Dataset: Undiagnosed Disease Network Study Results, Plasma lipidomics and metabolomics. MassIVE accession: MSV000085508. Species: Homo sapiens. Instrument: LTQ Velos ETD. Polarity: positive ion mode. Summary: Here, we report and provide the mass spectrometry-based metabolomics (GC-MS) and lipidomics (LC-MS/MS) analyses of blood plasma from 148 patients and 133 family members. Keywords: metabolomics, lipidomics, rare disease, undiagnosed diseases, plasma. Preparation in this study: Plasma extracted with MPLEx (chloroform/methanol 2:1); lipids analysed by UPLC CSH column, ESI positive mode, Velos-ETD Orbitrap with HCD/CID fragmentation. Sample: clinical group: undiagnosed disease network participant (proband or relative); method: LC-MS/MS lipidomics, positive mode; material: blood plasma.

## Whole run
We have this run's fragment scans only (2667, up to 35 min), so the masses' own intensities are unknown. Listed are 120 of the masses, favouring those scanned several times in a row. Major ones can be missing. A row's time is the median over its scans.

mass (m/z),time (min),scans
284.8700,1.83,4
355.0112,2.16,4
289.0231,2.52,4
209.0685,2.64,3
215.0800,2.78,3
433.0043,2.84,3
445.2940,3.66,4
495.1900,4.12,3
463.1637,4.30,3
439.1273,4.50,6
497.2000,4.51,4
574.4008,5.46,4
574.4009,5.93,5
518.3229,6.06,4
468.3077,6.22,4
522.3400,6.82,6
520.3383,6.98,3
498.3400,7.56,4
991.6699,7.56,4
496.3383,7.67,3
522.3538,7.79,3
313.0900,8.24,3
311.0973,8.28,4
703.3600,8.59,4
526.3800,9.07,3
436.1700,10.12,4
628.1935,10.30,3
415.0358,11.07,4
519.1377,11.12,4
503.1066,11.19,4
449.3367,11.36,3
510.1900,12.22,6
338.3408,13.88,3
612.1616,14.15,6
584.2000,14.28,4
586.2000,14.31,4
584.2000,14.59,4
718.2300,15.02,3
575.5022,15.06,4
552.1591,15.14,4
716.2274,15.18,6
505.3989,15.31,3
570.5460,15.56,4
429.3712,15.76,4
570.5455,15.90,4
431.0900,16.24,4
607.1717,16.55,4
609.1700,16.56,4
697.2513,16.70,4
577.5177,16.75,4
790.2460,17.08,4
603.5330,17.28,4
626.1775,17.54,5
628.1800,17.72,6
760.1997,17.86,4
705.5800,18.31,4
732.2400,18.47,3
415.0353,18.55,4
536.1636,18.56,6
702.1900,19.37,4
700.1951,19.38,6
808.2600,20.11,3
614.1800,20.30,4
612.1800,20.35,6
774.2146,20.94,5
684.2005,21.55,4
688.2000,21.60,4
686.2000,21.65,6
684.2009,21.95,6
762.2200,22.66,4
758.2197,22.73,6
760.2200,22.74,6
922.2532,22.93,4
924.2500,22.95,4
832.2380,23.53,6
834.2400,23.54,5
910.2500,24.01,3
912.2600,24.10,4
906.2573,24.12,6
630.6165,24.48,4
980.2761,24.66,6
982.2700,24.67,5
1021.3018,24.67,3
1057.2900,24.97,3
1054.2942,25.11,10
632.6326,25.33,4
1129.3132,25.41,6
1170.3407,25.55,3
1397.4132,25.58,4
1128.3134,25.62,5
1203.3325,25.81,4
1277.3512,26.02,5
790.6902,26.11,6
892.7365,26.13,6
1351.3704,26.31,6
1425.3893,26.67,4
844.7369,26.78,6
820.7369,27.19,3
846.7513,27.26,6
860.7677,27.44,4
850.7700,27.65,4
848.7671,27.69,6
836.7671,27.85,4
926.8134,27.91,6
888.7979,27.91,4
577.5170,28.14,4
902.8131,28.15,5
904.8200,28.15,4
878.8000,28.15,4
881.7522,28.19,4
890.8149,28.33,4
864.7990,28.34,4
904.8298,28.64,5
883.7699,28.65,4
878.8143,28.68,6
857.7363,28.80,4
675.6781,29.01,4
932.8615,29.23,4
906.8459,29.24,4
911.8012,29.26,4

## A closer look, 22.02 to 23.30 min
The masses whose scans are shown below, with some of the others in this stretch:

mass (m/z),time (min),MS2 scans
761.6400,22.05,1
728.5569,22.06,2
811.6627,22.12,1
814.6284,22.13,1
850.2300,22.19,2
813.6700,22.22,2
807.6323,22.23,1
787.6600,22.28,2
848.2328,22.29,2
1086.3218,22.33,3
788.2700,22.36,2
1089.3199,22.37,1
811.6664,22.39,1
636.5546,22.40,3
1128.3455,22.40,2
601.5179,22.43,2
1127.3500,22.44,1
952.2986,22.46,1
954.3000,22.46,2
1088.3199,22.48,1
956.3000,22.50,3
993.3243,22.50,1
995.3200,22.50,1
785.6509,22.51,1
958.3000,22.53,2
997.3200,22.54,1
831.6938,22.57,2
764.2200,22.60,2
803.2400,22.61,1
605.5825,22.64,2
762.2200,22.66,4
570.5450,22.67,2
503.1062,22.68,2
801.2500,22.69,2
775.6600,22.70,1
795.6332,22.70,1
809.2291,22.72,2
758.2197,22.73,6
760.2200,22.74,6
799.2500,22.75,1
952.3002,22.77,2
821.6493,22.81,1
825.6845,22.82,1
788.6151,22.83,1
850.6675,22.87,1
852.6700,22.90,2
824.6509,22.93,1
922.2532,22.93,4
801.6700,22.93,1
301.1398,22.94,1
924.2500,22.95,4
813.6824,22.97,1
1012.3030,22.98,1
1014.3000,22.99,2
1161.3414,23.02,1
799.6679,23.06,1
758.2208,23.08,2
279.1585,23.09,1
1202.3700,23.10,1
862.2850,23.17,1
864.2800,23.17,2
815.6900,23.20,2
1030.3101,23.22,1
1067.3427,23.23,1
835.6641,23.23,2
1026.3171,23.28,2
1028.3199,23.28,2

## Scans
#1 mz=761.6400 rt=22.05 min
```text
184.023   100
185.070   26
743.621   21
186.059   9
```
Best ion formula, uncertain: C43H88N2O6P+. The selected precursor is its M+2 isotope peak.

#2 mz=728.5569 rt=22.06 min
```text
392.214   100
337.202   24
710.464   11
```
Best ion formula, uncertain: C41H79NO7P+. A better scan would help confirm this.

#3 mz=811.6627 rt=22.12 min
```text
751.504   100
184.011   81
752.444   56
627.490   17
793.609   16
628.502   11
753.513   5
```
Best ion formula, uncertain: C47H92N2O6P+. A better scan would help confirm this. Much of the strong signal is not assigned to this ion.

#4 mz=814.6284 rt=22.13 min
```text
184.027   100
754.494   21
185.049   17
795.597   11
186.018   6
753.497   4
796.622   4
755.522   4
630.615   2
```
Best ion formula, uncertain: C46H89NO8P+. A better scan would help confirm this.

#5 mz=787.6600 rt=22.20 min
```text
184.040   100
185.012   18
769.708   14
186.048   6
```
Best ion formula, uncertain: C45H90N2O6P+. The selected precursor is its M+2 isotope peak. Confidence 0.55.

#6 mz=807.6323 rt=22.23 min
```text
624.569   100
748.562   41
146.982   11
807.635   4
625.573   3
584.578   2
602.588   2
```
Tentatively the lipid SM 40:2;O2 (C45H89N2O6P, [M+Na]+). Confidence 0.51.
Peak assignments:
- 807.635 C45H89N2NaO6P+ (precursor)
- 748.562 C42H80NNaO6P+
- 146.982 C2H5NaO4P+

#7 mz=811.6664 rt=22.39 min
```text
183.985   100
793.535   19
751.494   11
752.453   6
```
The ion is C47H92N2O6P+. A better scan would help confirm this. Much of the strong signal is not assigned to this ion.

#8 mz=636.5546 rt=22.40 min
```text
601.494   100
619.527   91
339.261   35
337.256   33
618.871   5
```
Best ion formula, uncertain: C39H74NO5+. A better scan would help confirm this. Much of the strong signal is not assigned to this ion.

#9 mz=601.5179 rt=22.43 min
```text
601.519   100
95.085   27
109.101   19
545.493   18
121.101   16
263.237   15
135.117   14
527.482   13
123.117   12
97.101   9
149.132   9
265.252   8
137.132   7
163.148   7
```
Best ion formula, uncertain: C39H69O4+. Confidence 0.85.
Peak assignments:
- 601.519 C39H69O4+ (precursor)
- 545.493 C36H65O3+
- 527.482 C36H63O2+
- 265.252 C18H33O+
- 263.237 C18H31O+
- 163.148 C12H19+
- 149.132 C11H17+
- 137.132 C10H17+
- 135.117 C10H15+
- 123.117 C9H15+
- 121.101 C9H13+
- 109.101 C8H13+
- 97.101 C7H13+
- 95.085 C7H11+

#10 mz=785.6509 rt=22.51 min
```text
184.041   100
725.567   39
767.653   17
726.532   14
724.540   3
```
The ion is C45H90N2O6P+. A better scan would help confirm this.

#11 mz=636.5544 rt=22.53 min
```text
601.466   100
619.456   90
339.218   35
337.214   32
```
Best ion formula, uncertain: C39H74NO5+. A better scan would help confirm this. Much of the strong signal is not assigned to this ion.

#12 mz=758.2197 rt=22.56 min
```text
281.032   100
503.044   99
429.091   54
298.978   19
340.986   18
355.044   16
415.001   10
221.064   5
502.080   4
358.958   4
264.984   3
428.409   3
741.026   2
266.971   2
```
Reads as siloxane background ion. A better scan would help confirm this. Confidence 0.93.

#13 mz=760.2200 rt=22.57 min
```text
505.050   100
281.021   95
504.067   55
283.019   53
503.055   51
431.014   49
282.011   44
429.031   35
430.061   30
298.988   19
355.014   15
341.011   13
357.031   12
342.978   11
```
Reads as siloxane background ion. A better scan would help confirm this. Confidence 0.93.

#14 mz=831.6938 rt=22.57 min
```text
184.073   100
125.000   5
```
C47H96N2O7P+; most likely C47H95N2O7P as [M+H]+. No structure assigned. Confidence 0.82.
Peak assignments:
- 184.073 C5H15NO4P+
- 125.000 C2H6O4P+

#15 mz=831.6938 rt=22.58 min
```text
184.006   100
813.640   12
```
Best ion formula, uncertain: C47H96N2O7P+. A better scan would help confirm this.

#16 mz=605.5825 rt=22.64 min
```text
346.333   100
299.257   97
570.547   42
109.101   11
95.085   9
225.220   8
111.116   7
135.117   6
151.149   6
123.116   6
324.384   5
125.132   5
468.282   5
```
Reads as inorganic or metal-containing ion. A better scan would help confirm this. Confidence 0.78.

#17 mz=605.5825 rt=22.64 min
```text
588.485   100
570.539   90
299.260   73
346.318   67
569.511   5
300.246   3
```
Reads as inorganic or metal-containing ion. A better scan would help confirm this. Confidence 0.78.

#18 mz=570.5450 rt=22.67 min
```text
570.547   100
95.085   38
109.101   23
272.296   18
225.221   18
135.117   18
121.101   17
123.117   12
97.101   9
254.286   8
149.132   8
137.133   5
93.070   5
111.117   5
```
Low-mass fragments fit 149.132 C11H17+, 137.133 C10H17+, 135.117 C10H15+, 123.117 C9H15+, 121.101 C9H13+, 111.117 C8H15+, 109.101 C8H13+, 97.101 C7H13+, 95.085 C7H11+, 93.070 C7H9+.

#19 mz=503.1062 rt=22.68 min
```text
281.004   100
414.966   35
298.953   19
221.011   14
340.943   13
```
Reads as siloxane background ion. A better scan would help confirm this. Confidence 0.93.

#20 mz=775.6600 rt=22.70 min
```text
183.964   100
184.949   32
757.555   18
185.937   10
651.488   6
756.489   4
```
Best ion formula, uncertain: C44H90N2O6P+. The selected precursor is its M+2 isotope peak.

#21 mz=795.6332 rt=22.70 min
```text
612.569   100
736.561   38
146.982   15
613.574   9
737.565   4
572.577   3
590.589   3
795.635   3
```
C44H89N2NaO6P+; most likely C44H89N2O6P as [M+Na]+. No structure assigned. Confidence 0.78. Class: Sphingolipids.
Peak assignments:
- 795.635 C44H89N2NaO6P+ (precursor)
- 736.561 C41H80NNaO6P+
- 146.982 C2H5NaO4P+

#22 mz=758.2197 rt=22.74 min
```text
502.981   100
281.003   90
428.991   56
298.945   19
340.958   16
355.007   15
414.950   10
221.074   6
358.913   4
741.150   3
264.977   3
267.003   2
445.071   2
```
Reads as siloxane background ion. A better scan would help confirm this. Confidence 0.93.

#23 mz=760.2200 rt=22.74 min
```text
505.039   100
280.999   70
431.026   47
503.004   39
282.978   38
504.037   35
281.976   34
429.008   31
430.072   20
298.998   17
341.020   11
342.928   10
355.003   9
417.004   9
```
Reads as siloxane background ion. A better scan would help confirm this. Confidence 0.93.

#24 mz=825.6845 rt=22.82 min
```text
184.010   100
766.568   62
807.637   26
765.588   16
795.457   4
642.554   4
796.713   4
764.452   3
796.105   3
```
Best ion formula, uncertain: C48H94N2O6P+. A better scan would help confirm this.

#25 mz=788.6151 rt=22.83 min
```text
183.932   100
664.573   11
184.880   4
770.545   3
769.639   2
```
Best ion formula, uncertain: C44H87NO8P+. Much of the strong signal is not assigned to this ion.

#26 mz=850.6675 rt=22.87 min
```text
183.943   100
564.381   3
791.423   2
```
Best ion formula, uncertain: C50H93NO7P+. A better scan would help confirm this. Much of the strong signal is not assigned to this ion.

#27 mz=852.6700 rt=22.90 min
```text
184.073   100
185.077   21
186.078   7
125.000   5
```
Tentatively the lipid PC O-42:5 (C50H92NO7P, [M+H]+). The selected precursor is its M+2 isotope peak. Confidence 0.65.

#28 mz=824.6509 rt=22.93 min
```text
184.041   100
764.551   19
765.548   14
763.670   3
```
Best ion formula, uncertain: C48H91NO7P+.

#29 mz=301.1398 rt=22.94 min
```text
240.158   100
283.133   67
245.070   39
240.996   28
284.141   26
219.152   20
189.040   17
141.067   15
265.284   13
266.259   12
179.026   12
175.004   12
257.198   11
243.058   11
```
The ion is C16H22NaO4+. This ion alone may not settle the call.

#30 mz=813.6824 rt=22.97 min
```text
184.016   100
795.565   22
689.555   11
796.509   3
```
Best ion formula, uncertain: C47H94N2O6P+. A better scan would help confirm this. Confidence 0.69.
Peak assignments:
- 689.555 C38H78N2O6P+
- 184.016 C7H7NO3P+

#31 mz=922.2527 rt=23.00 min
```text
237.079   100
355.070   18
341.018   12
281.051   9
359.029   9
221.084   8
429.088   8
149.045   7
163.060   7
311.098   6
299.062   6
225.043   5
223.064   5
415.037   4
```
Reads as siloxane background ion. Confidence 0.95.

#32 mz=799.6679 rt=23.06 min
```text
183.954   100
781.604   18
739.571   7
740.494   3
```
The ion is C46H92N2O6P+. A better scan would help confirm this.

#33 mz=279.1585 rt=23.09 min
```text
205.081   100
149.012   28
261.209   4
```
Best ion formula, uncertain: C16H23O4+. Much of the strong signal is not assigned to this ion.

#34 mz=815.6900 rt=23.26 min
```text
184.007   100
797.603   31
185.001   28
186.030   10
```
Tentatively the lipid SM 42:2;O2 (C47H93N2O6P, [M+H]+). The selected precursor is its M+2 isotope peak. Confidence 0.61.

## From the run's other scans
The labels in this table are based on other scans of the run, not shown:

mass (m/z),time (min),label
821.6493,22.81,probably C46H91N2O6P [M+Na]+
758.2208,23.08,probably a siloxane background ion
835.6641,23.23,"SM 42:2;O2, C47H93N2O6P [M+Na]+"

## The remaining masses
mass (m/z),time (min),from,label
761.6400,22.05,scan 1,perhaps an isotope peak of C43H88N2O6P+
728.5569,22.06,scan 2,tentatively C41H79NO7P+
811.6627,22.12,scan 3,tentatively C47H92N2O6P+ (the spectrum may be mixed)
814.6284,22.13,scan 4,tentatively C46H89NO8P+
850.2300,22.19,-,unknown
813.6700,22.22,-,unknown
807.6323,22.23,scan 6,"tentatively SM 40:2;O2, C45H89N2O6P [M+Na]+"
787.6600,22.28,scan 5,perhaps an isotope peak of C45H90N2O6P+
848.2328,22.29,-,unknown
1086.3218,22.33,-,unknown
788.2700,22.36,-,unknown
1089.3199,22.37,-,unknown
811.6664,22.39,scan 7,probably C47H92N2O6P+ (the spectrum may be mixed)
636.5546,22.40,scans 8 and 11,tentatively C39H74NO5+ (the spectrum may be mixed)
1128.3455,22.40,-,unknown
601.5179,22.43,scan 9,tentatively C39H69O4+
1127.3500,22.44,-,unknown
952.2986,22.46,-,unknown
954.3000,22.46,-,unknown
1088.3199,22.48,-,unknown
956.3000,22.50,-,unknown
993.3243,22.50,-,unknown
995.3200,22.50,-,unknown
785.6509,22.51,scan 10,probably C45H90N2O6P+
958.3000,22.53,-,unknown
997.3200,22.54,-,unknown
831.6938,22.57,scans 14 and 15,probably C47H95N2O7P [M+H]+
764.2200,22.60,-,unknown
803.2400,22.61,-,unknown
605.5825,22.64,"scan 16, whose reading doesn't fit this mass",unknown
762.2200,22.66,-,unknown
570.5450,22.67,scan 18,unknown
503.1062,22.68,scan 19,probably a siloxane background ion
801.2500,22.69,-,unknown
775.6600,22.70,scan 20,perhaps an isotope peak of C44H90N2O6P+
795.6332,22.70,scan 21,probably C44H89N2O6P [M+Na]+
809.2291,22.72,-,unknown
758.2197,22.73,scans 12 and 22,probably a siloxane background ion
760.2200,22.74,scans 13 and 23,probably a siloxane background ion
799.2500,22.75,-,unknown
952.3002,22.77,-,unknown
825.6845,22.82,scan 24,tentatively C48H94N2O6P+
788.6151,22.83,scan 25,tentatively C44H87NO8P+ (the spectrum may be mixed)
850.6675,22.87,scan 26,tentatively C50H93NO7P+ (the spectrum may be mixed)
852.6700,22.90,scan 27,perhaps an isotope peak of C50H93NO7P+
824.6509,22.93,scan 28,tentatively C48H91NO7P+
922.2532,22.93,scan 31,probably a siloxane background ion
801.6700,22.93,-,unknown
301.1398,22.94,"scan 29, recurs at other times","probably C16H22NaO4+ (perhaps background, or a peak's tail)"
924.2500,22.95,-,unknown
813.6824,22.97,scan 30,tentatively C47H94N2O6P+
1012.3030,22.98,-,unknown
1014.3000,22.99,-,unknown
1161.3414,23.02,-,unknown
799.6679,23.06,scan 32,probably C46H92N2O6P+
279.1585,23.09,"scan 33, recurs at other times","tentatively C16H23O4+ (the spectrum may be mixed) (perhaps background, or a peak's tail)"
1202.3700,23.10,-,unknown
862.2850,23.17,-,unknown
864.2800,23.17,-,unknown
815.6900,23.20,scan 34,perhaps an isotope peak of C47H94N2O6P+
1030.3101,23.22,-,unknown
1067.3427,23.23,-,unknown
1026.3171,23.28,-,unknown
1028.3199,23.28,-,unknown